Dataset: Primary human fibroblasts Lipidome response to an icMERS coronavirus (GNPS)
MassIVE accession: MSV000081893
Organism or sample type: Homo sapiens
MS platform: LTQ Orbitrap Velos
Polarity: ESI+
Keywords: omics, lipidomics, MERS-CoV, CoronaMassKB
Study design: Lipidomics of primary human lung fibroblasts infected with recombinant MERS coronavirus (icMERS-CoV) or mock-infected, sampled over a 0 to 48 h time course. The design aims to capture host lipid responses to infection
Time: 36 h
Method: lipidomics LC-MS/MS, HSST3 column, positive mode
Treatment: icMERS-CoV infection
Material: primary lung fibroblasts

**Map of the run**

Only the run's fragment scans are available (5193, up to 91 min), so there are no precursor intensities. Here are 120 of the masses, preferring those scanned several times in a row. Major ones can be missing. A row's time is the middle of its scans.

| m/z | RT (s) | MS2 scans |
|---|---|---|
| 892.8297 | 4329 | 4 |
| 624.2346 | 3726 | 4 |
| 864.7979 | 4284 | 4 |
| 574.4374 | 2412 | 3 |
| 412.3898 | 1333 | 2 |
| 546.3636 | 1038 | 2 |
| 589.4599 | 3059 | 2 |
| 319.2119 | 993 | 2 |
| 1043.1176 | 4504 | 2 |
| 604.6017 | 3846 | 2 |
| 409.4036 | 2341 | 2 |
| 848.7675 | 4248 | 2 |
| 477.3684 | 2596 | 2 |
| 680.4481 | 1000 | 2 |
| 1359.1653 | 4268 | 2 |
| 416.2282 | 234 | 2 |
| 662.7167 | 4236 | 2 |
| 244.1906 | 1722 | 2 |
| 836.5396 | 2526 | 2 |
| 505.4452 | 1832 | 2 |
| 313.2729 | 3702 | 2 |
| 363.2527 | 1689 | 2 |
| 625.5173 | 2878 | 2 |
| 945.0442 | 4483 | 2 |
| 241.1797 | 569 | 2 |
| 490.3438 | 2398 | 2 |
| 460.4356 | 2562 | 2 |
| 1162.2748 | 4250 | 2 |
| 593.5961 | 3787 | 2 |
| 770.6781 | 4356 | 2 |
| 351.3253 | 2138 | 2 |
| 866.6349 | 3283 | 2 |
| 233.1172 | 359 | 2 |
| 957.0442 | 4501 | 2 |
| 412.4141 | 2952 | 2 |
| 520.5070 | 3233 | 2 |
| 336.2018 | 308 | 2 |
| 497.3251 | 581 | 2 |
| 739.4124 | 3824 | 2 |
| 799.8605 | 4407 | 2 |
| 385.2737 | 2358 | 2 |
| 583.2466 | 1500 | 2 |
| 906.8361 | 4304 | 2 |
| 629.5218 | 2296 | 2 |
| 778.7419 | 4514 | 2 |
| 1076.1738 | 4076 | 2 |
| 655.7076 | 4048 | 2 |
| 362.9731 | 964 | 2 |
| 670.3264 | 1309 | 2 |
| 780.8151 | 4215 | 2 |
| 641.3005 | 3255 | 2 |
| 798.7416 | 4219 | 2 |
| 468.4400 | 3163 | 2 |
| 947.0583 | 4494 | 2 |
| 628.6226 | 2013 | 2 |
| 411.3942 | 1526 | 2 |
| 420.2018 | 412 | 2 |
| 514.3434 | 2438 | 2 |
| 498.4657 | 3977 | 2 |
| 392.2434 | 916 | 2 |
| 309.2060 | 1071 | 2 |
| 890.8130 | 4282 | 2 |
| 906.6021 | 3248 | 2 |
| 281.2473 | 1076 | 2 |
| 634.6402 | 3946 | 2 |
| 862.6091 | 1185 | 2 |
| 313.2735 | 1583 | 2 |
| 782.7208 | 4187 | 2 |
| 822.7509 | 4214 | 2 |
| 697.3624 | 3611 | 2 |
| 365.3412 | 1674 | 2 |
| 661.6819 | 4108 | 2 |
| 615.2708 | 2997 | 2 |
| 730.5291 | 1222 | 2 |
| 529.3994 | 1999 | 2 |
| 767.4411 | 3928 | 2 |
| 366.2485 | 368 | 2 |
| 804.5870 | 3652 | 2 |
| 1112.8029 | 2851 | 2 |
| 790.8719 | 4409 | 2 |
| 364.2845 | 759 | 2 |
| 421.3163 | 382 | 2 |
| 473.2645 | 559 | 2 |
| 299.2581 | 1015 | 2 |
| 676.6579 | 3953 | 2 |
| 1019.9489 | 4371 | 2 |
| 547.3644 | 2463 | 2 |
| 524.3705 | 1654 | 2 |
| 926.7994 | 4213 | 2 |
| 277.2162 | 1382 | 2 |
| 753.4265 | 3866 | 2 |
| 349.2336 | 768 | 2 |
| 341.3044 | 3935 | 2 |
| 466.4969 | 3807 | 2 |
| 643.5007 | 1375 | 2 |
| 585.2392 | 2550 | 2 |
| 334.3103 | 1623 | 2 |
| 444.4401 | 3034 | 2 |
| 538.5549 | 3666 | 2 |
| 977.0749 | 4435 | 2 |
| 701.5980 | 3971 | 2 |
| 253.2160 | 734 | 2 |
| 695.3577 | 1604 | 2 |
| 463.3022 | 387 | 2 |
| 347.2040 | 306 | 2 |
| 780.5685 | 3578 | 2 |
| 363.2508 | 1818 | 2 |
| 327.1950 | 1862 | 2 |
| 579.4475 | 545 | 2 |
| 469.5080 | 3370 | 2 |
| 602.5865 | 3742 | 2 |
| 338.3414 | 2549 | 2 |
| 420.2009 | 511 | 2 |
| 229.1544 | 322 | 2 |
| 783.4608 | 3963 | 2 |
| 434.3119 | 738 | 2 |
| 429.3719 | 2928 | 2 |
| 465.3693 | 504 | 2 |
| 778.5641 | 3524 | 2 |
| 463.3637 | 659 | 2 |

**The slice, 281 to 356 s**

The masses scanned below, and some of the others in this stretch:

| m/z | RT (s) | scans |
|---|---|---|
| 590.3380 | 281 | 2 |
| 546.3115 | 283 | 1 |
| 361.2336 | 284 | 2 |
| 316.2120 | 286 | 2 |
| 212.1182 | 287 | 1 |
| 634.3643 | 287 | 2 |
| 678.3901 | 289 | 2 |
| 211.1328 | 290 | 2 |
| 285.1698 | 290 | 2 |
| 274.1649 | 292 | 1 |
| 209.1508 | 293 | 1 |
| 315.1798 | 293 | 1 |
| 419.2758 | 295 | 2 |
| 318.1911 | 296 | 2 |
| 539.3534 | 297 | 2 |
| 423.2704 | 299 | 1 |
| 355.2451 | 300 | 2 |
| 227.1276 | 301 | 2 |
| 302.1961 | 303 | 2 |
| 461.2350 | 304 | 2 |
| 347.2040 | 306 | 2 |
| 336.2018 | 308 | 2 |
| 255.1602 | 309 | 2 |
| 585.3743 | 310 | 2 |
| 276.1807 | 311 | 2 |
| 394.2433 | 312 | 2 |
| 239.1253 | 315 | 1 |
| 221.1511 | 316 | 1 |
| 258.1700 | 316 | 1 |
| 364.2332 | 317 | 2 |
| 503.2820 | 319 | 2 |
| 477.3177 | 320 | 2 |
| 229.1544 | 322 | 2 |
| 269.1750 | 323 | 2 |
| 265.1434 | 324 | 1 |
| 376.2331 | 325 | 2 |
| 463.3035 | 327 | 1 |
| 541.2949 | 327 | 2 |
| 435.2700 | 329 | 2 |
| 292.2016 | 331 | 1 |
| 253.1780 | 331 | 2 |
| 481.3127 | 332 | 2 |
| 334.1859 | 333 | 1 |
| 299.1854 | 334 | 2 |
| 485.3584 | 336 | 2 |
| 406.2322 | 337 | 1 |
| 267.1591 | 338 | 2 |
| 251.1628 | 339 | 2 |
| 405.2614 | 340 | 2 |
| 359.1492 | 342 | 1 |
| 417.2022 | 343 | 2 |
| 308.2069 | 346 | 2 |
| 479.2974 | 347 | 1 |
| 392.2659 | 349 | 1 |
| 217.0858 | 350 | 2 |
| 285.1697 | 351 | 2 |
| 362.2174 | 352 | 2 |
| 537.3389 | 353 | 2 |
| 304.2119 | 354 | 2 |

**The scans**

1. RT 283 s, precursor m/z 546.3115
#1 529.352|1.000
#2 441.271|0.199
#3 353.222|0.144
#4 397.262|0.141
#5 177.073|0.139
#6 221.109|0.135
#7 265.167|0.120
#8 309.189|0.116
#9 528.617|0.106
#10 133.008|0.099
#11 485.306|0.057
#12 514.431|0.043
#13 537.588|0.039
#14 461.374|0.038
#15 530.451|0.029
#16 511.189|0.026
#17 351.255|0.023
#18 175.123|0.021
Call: Best ion formula, uncertain: C23H48NO13+. This scan alone may not settle the call. Some main peaks are unassigned, so the spectrum may be mixed.

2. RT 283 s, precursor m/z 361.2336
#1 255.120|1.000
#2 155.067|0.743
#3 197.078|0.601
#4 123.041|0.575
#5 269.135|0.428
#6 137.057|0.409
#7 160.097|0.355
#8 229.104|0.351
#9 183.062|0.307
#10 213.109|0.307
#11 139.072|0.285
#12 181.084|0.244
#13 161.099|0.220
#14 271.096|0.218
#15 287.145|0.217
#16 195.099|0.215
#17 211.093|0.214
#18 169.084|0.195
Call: Not annotated.

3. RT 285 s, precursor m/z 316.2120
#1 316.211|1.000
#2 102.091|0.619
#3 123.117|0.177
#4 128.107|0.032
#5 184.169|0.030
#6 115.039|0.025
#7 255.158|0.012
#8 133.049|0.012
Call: Likely formula C16H29NO5 ([M+H]+, ion C16H30NO5+). Estimated probability 0.90.
Candidates for C16H29NO5 [M+H]+, with the chance of each:
COC(=O)CCC(=O)OCCN1C(C)(C)CC(O)CC1(C)C: 11%
CC1(C)CC(OC(=O)CCCC(=O)O)CC(C)(C)N1CCO (in silico): 3%
COC(=O)CCC(=O)OC1CC(C)(C)N(CCO)C(C)(C)C1 (in silico): 3%
none of these: 83%
Annotated peaks:
102.091 C5H12NO+
115.039 C5H7O3+
123.117 C9H15+ (C7H15NO5 lost)
128.107 C7H14NO+ (C9H16O4 lost)
184.169 C11H22NO+ (C5H8O4 lost)
316.211 C16H30NO5+ (precursor)

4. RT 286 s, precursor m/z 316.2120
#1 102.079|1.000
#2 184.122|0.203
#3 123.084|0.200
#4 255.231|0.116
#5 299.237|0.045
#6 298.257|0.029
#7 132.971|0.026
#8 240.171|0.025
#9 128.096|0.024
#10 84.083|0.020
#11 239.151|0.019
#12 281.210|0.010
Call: Composition C16H30NO5+; not identified further. This scan alone may not settle the call. Some main peaks are unassigned, so the spectrum may be mixed.

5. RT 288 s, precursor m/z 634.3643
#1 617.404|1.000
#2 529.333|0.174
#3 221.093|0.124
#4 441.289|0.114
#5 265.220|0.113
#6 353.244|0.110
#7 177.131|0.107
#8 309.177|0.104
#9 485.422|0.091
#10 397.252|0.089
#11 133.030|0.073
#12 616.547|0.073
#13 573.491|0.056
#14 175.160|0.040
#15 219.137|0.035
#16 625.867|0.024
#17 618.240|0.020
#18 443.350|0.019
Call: Composition C27H56NO15+; not identified further. This scan alone may not settle the call. Some main peaks are unassigned, so the spectrum may be mixed.

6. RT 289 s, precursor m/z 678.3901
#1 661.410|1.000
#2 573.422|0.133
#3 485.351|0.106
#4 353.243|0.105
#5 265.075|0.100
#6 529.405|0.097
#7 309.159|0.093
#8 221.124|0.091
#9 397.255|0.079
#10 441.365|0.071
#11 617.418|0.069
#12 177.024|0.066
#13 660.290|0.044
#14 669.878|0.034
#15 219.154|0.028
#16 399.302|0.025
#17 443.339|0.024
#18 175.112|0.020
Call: Composition C29H60NO16+; not identified further. This scan alone may not settle the call. Some main peaks are unassigned, so the spectrum may be mixed.

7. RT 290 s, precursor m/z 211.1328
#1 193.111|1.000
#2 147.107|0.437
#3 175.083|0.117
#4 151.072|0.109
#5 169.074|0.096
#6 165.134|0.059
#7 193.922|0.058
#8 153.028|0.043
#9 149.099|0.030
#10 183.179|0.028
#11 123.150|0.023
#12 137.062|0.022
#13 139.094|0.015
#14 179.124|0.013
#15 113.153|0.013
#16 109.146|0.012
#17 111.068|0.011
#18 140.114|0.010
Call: Composition C12H19O3+; not identified further. This scan alone may not settle the call. Some main peaks are unassigned, so the spectrum may be mixed.

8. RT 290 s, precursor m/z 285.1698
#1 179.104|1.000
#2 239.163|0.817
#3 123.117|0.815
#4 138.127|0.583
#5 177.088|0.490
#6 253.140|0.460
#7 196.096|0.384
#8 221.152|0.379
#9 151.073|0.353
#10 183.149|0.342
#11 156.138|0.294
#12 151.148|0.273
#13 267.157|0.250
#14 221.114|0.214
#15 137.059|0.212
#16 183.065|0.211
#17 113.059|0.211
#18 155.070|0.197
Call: Best ion formula, uncertain: C15H25O5+. This ion alone may not settle the call.

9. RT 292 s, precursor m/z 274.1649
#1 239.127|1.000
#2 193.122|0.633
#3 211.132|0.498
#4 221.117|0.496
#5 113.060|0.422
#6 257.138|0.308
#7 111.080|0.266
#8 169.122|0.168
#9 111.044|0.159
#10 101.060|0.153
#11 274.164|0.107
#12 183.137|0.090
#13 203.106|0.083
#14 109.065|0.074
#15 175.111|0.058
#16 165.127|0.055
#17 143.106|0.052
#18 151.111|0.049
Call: Likely formula C13H20O5 ([M+NH4]+, ion C13H24NO5+). Estimated probability 0.99.
Candidates for C13H20O5 [M+NH4]+, with the chance of each:
CC1CC(C)(C2OC(=O)C(C)C(O)C2C)OC1=O: 37%
CC(=O)C1(C)CC2(O)CC(C)(C(C)=O)OC2(C)O1: 8%
none of these: 55%
Annotated peaks:
101.060 C5H9O2+ (C8H15NO3 lost)
109.065 C7H9O+ (C6H15NO4 lost)
111.044 C6H7O2+ (C7H17NO3 lost)
111.080 C7H11O+ (C6H13NO4 lost)
113.060 C6H9O2+ (C7H15NO3 lost)
143.106 C8H15O2+ (C5H9NO3 lost)
151.111 C10H15O+ (C3H9NO4 lost)
165.127 C11H17O+ (C2H7NO4 lost)
169.122 C10H17O2+ (C3H7NO3 lost)
175.111 C12H15O+
183.137 C11H19O2+ (C2H5NO3 lost)
193.122 C12H17O2+
203.106 C13H15O2+
211.132 C12H19O3+ (CH5NO2 lost)
221.117 C13H17O3+ (2 H2O + NH3 lost)
239.127 C13H19O4+ (H2O + NH3 lost)
257.138 C13H21O5+ (NH3 lost)
274.164 C13H24NO5+ (precursor)

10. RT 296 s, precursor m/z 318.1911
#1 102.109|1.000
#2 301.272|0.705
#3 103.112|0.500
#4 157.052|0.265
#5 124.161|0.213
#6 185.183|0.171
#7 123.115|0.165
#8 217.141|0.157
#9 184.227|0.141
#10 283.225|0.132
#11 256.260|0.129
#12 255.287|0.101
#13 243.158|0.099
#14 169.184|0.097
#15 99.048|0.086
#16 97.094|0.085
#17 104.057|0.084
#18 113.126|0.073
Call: Best ion formula, uncertain: C15H28NO6+. This scan alone may not settle the call.

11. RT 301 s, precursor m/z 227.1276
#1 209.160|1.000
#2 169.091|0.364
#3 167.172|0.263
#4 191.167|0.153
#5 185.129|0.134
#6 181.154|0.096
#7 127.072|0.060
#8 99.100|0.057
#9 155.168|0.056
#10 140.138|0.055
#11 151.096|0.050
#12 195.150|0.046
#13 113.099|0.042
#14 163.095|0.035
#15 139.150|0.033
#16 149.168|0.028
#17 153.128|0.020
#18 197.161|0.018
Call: Composition C12H19O4+; not identified further. This scan alone may not settle the call. Some main peaks are unassigned, so the spectrum may be mixed.

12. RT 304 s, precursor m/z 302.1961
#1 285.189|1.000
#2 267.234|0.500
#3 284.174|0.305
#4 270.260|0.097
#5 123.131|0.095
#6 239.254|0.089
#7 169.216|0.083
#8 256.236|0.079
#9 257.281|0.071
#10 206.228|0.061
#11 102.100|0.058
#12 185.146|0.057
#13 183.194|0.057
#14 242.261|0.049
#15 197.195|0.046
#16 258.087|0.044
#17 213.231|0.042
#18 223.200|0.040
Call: Best ion formula, uncertain: C15H28NO5+. This scan alone may not settle the call. Some main peaks are unassigned, so the spectrum may be mixed.

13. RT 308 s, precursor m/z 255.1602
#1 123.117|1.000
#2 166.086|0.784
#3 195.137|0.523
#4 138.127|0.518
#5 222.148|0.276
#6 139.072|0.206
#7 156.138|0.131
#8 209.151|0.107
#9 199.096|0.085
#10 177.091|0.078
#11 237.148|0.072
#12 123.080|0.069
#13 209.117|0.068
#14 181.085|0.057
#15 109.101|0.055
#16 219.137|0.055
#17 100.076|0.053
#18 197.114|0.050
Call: By mass alone: 138.127 C9H16N+, 123.117 C9H15+, 109.101 C8H13+.

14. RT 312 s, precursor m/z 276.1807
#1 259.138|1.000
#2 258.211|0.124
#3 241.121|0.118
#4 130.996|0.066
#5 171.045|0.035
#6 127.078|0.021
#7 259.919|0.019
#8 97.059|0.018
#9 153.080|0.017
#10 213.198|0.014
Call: Best ion formula, uncertain: C13H26NO5+. This ion alone may not settle the call. Some main peaks are unassigned, so the spectrum may be mixed.

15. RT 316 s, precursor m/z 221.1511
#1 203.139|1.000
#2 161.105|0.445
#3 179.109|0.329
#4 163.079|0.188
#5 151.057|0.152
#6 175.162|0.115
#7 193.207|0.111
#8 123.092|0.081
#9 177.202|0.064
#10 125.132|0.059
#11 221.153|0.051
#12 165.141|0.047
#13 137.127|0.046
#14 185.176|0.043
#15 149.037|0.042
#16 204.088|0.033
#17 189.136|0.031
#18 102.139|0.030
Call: Best ion formula, uncertain: C12H22NaO2+. This ion alone may not settle the call. Some main peaks are unassigned, so the spectrum may be mixed.

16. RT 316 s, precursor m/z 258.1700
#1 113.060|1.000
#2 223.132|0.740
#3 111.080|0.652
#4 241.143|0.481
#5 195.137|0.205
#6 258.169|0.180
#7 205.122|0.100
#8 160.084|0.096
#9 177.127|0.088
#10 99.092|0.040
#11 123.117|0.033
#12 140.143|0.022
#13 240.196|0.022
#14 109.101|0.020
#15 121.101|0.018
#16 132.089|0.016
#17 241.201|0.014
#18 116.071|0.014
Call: Composition C13H24NO4+; not identified further. Estimated probability 1.00. Class: Lactones.
Annotated peaks:
111.080 C7H11O+ (C6H13NO3 lost)
113.060 C6H9O2+ (C7H15NO2 lost)
177.127 C12H17O+
195.137 C12H19O2+ (CH5NO2 lost)
205.122 C13H17O2+ (2 H2O + NH3 lost)
223.132 C13H19O3+ (H2O + NH3 lost)
241.143 C13H21O4+ (NH3 lost)
258.169 C13H24NO4+ (precursor)

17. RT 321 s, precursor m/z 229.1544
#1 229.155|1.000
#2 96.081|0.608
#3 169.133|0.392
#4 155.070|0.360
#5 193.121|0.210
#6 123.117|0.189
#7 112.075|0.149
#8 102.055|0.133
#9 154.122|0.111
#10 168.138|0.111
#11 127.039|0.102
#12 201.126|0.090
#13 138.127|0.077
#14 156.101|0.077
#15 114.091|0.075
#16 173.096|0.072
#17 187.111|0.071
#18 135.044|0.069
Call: Likely formula C11H20N2O3 ([M+H]+, ion C11H21N2O3+). Estimated probability 0.87.
Annotated peaks:
96.081 C6H10N+ (C5H11NO3 lost)
102.055 C4H8NO2+ (C7H13NO lost)
112.075 C6H10NO+ (C5H11NO2 lost)
114.091 C6H12NO+ (C5H9NO2 lost)
123.117 C9H15+ (C2H6N2O3 lost)
127.039 C6H7O3+ (C5H14N2 lost)
138.127 C9H16N+ (C2H5NO3 lost)
154.122 C9H16NO+ (C2H5NO2 lost)
155.070 C8H11O3+ (C3H10N2 lost)
156.101 C8H14NO2+ (C3H7NO lost)
168.138 C10H18NO+ (CH3NO2 lost)
169.133 C9H17N2O+ (C2H4O2 lost)
229.155 C11H21N2O3+ (precursor)

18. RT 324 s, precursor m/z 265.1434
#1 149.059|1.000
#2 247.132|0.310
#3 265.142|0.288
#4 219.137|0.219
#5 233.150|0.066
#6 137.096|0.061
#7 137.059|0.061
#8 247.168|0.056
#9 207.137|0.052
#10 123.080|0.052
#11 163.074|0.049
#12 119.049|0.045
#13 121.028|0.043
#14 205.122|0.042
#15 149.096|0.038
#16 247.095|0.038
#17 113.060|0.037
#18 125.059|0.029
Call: Composition C15H21O4+; not identified further. Estimated probability 1.00.
Annotated peaks:
119.049 C8H7O+ (C7H14O3 lost)
121.028 C7H5O2+ (C8H16O2 lost)
123.080 C8H11O+ (C7H10O3 lost)
137.059 C8H9O2+ (C7H12O2 lost)
137.096 C9H13O+ (C6H8O3 lost)
149.059 C9H9O2+ (C6H12O2 lost)
163.074 C10H11O2+ (C5H10O2 lost)
205.122 C13H17O2+ (C2H4O2 lost)
207.137 C13H19O2+ (C2H2O2 lost)
219.137 C14H19O2+ (CH2O2 lost)
247.132 C15H19O3+ (H2O lost)
265.142 C15H21O4+ (precursor)

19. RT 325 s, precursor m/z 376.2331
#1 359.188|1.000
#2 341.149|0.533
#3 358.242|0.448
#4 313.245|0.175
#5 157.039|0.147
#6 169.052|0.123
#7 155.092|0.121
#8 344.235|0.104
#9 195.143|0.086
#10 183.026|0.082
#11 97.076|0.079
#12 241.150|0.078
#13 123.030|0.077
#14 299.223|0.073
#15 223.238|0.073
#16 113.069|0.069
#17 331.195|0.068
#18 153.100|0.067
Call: Composition C18H34NO7+; not identified further. This scan alone may not settle the call. Some main peaks are unassigned, so the spectrum may be mixed.

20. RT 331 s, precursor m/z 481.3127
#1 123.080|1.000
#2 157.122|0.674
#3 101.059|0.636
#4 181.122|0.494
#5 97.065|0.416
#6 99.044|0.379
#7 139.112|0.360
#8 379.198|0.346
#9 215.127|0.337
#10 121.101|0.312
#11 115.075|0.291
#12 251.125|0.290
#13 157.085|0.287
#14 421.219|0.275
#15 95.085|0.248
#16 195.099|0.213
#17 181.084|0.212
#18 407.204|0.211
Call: By mass alone: 121.101 C9H13+, 95.085 C7H11+.

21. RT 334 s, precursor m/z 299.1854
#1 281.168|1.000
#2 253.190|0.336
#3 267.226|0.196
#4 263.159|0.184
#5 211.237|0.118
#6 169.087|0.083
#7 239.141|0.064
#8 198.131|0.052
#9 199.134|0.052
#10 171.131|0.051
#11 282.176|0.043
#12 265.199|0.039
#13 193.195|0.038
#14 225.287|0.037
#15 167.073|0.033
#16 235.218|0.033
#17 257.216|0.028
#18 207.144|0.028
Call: Best ion formula, uncertain: C16H27O5+. Some main peaks are unassigned, so the spectrum may be mixed.

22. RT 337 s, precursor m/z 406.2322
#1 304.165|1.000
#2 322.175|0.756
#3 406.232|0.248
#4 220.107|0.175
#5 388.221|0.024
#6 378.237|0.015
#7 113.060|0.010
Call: Tentative formulas, best first: C21H32N3O5+, score 0.57. If right, neutral C21H31N3O5, [M+H]+. If C21H32N3O5+: assigned ions: 322.175 C16H24N3O4+, 304.165 C16H22N3O3+, 220.107 C11H14N3O2+.

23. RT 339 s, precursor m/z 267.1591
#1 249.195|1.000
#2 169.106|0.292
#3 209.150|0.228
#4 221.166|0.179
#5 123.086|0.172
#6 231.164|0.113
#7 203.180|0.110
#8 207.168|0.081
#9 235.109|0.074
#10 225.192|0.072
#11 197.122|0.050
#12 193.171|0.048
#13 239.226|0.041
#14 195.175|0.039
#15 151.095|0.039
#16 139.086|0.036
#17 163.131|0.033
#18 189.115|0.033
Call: Composition C15H23O4+; not identified further. This scan alone may not settle the call. Some main peaks are unassigned, so the spectrum may be mixed.

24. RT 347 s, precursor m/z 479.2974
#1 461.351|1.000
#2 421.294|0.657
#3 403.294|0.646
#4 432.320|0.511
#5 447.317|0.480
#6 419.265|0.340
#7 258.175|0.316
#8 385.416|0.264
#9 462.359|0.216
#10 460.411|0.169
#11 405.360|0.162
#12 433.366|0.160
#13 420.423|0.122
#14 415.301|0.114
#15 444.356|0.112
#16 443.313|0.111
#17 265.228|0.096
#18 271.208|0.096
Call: Best ion formula, uncertain: C27H43O7+. This scan alone may not settle the call. Some main peaks are unassigned, so the spectrum may be mixed.

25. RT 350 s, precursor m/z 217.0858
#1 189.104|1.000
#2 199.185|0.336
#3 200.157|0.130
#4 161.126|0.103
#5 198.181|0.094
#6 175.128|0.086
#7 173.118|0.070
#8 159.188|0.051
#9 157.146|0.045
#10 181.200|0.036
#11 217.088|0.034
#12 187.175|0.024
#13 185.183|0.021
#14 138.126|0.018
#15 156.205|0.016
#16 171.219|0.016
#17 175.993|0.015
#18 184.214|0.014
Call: Composition C13H13O3+; not identified further. This scan alone may not settle the call. Some main peaks are unassigned, so the spectrum may be mixed.

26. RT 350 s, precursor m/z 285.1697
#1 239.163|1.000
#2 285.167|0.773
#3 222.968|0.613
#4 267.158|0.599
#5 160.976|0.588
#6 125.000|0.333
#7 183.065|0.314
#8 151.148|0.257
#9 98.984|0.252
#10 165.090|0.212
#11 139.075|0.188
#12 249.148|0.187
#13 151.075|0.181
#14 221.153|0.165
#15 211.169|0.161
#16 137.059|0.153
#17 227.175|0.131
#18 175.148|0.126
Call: [M+H]+ of C15H24O5; best candidate, uncertain: Dihydroartemisinin, CC1CCC2C(C)C(O)OC3OC4(C)CCC1C32OO4. This scan alone may not settle the call. Estimated probability 0.54.
Candidates for C15H24O5 [M+H]+, with the chance of each:
Dihydroartemisinin, CC1CCC2C(C)C(O)OC3OC4(C)CCC1C32OO4: 54%
CC1CCC2C(C)C(O)OC3OCC4(C)CC1C32OO4: 11%
CC1CCC2C(C)(O)COC3OC4(C)CCC1C32OO4: 6%
none of these: 29%
Annotated peaks:
137.059 C8H9O2+ (C7H16O3 lost)
139.075 C8H11O2+ (C7H14O3 lost)
151.075 C9H11O2+ (C6H14O3 lost)
151.148 C11H19+ (C4H6O5 lost)
165.090 C10H13O2+ (C5H12O3 lost)
175.148 C13H19+ (C2H6O5 lost)
183.065 C9H11O4+ (C6H14O lost)
211.169 C13H23O2+ (C2H2O3 lost)
221.153 C14H21O2+ (CH2O2 + H2O lost)
239.163 C14H23O3+ (CH2O2 lost)
249.148 C15H21O3+ (2 H2O lost)
267.158 C15H23O4+ (H2O lost)
285.167 C15H25O5+ (precursor)

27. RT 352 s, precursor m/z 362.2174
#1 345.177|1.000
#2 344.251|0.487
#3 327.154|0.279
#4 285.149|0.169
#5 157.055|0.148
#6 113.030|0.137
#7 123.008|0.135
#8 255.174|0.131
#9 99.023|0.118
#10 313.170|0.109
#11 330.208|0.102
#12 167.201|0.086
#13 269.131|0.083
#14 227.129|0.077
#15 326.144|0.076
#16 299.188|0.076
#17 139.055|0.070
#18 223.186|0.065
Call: Best ion formula, uncertain: C17H32NO7+. This scan alone may not settle the call.

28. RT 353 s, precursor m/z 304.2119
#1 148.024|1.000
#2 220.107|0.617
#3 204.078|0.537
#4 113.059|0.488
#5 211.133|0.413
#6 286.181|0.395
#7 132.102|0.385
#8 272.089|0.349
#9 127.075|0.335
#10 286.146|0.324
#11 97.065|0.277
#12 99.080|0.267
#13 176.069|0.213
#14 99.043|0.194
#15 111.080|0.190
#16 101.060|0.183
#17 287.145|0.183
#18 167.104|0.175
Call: Unassigned.

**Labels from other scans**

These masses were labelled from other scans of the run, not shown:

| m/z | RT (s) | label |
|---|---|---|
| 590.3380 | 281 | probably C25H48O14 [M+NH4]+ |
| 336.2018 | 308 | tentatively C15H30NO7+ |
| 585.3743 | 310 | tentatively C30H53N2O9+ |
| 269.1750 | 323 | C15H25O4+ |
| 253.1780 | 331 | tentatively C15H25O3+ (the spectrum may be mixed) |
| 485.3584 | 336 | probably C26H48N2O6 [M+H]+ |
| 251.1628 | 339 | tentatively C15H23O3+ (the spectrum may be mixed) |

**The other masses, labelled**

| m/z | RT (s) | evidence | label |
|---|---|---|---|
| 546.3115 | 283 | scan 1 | tentatively C23H48NO13+ (the spectrum may be mixed) |
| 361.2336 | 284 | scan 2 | unlabelled |
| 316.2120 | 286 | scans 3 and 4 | probably C16H29NO5 [M+H]+ |
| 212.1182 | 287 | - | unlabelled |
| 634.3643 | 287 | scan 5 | probably C27H56NO15+ (the spectrum may be mixed) |
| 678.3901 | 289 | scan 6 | probably C29H60NO16+ (the spectrum may be mixed) |
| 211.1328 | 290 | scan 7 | probably C12H19O3+ (the spectrum may be mixed) |
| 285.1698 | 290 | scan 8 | tentatively C15H25O5+ |
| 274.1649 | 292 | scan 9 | probably C13H20O5 [M+NH4]+ |
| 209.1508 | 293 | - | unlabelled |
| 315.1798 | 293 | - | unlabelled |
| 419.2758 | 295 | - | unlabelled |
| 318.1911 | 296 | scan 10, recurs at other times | tentatively C15H28NO6+ (perhaps background, or a peak's tail) |
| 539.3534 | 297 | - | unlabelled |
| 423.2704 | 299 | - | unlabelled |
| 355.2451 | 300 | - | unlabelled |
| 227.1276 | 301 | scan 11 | probably C12H19O4+ (the spectrum may be mixed) |
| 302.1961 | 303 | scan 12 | tentatively C15H28NO5+ (the spectrum may be mixed) |
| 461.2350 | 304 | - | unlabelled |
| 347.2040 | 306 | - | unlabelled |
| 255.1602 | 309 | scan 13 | unlabelled |
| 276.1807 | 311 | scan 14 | tentatively C13H26NO5+ (the spectrum may be mixed) |
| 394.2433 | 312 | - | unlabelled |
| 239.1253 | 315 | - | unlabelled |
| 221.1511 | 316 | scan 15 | tentatively C12H22NaO2+ (the spectrum may be mixed) |
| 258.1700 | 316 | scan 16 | C13H24NO4+ |
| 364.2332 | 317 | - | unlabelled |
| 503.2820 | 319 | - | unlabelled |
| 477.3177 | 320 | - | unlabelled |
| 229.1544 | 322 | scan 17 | probably C11H20N2O3 [M+H]+ |
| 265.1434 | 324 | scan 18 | C15H21O4+ |
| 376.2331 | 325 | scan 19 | probably C18H34NO7+ (the spectrum may be mixed) |
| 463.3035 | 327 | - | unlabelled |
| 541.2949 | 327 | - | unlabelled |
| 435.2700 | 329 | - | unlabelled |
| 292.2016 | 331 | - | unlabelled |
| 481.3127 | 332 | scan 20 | unlabelled |
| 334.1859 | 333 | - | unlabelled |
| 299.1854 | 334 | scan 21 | tentatively C16H27O5+ (the spectrum may be mixed) |
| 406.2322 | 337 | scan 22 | unlabelled |
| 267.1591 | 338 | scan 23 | probably C15H23O4+ (the spectrum may be mixed) |
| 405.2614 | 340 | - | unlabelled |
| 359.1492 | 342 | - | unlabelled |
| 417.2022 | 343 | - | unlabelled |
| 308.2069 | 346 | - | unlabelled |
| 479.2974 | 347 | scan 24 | tentatively C27H43O7+ (the spectrum may be mixed) |
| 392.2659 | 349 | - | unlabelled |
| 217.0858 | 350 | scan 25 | probably C13H13O3+ (the spectrum may be mixed) |
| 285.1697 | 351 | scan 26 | tentatively Dihydroartemisinin, C15H24O5 [M+H]+ |
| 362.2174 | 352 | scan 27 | tentatively C17H32NO7+ |
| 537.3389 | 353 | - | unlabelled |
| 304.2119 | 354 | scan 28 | unlabelled |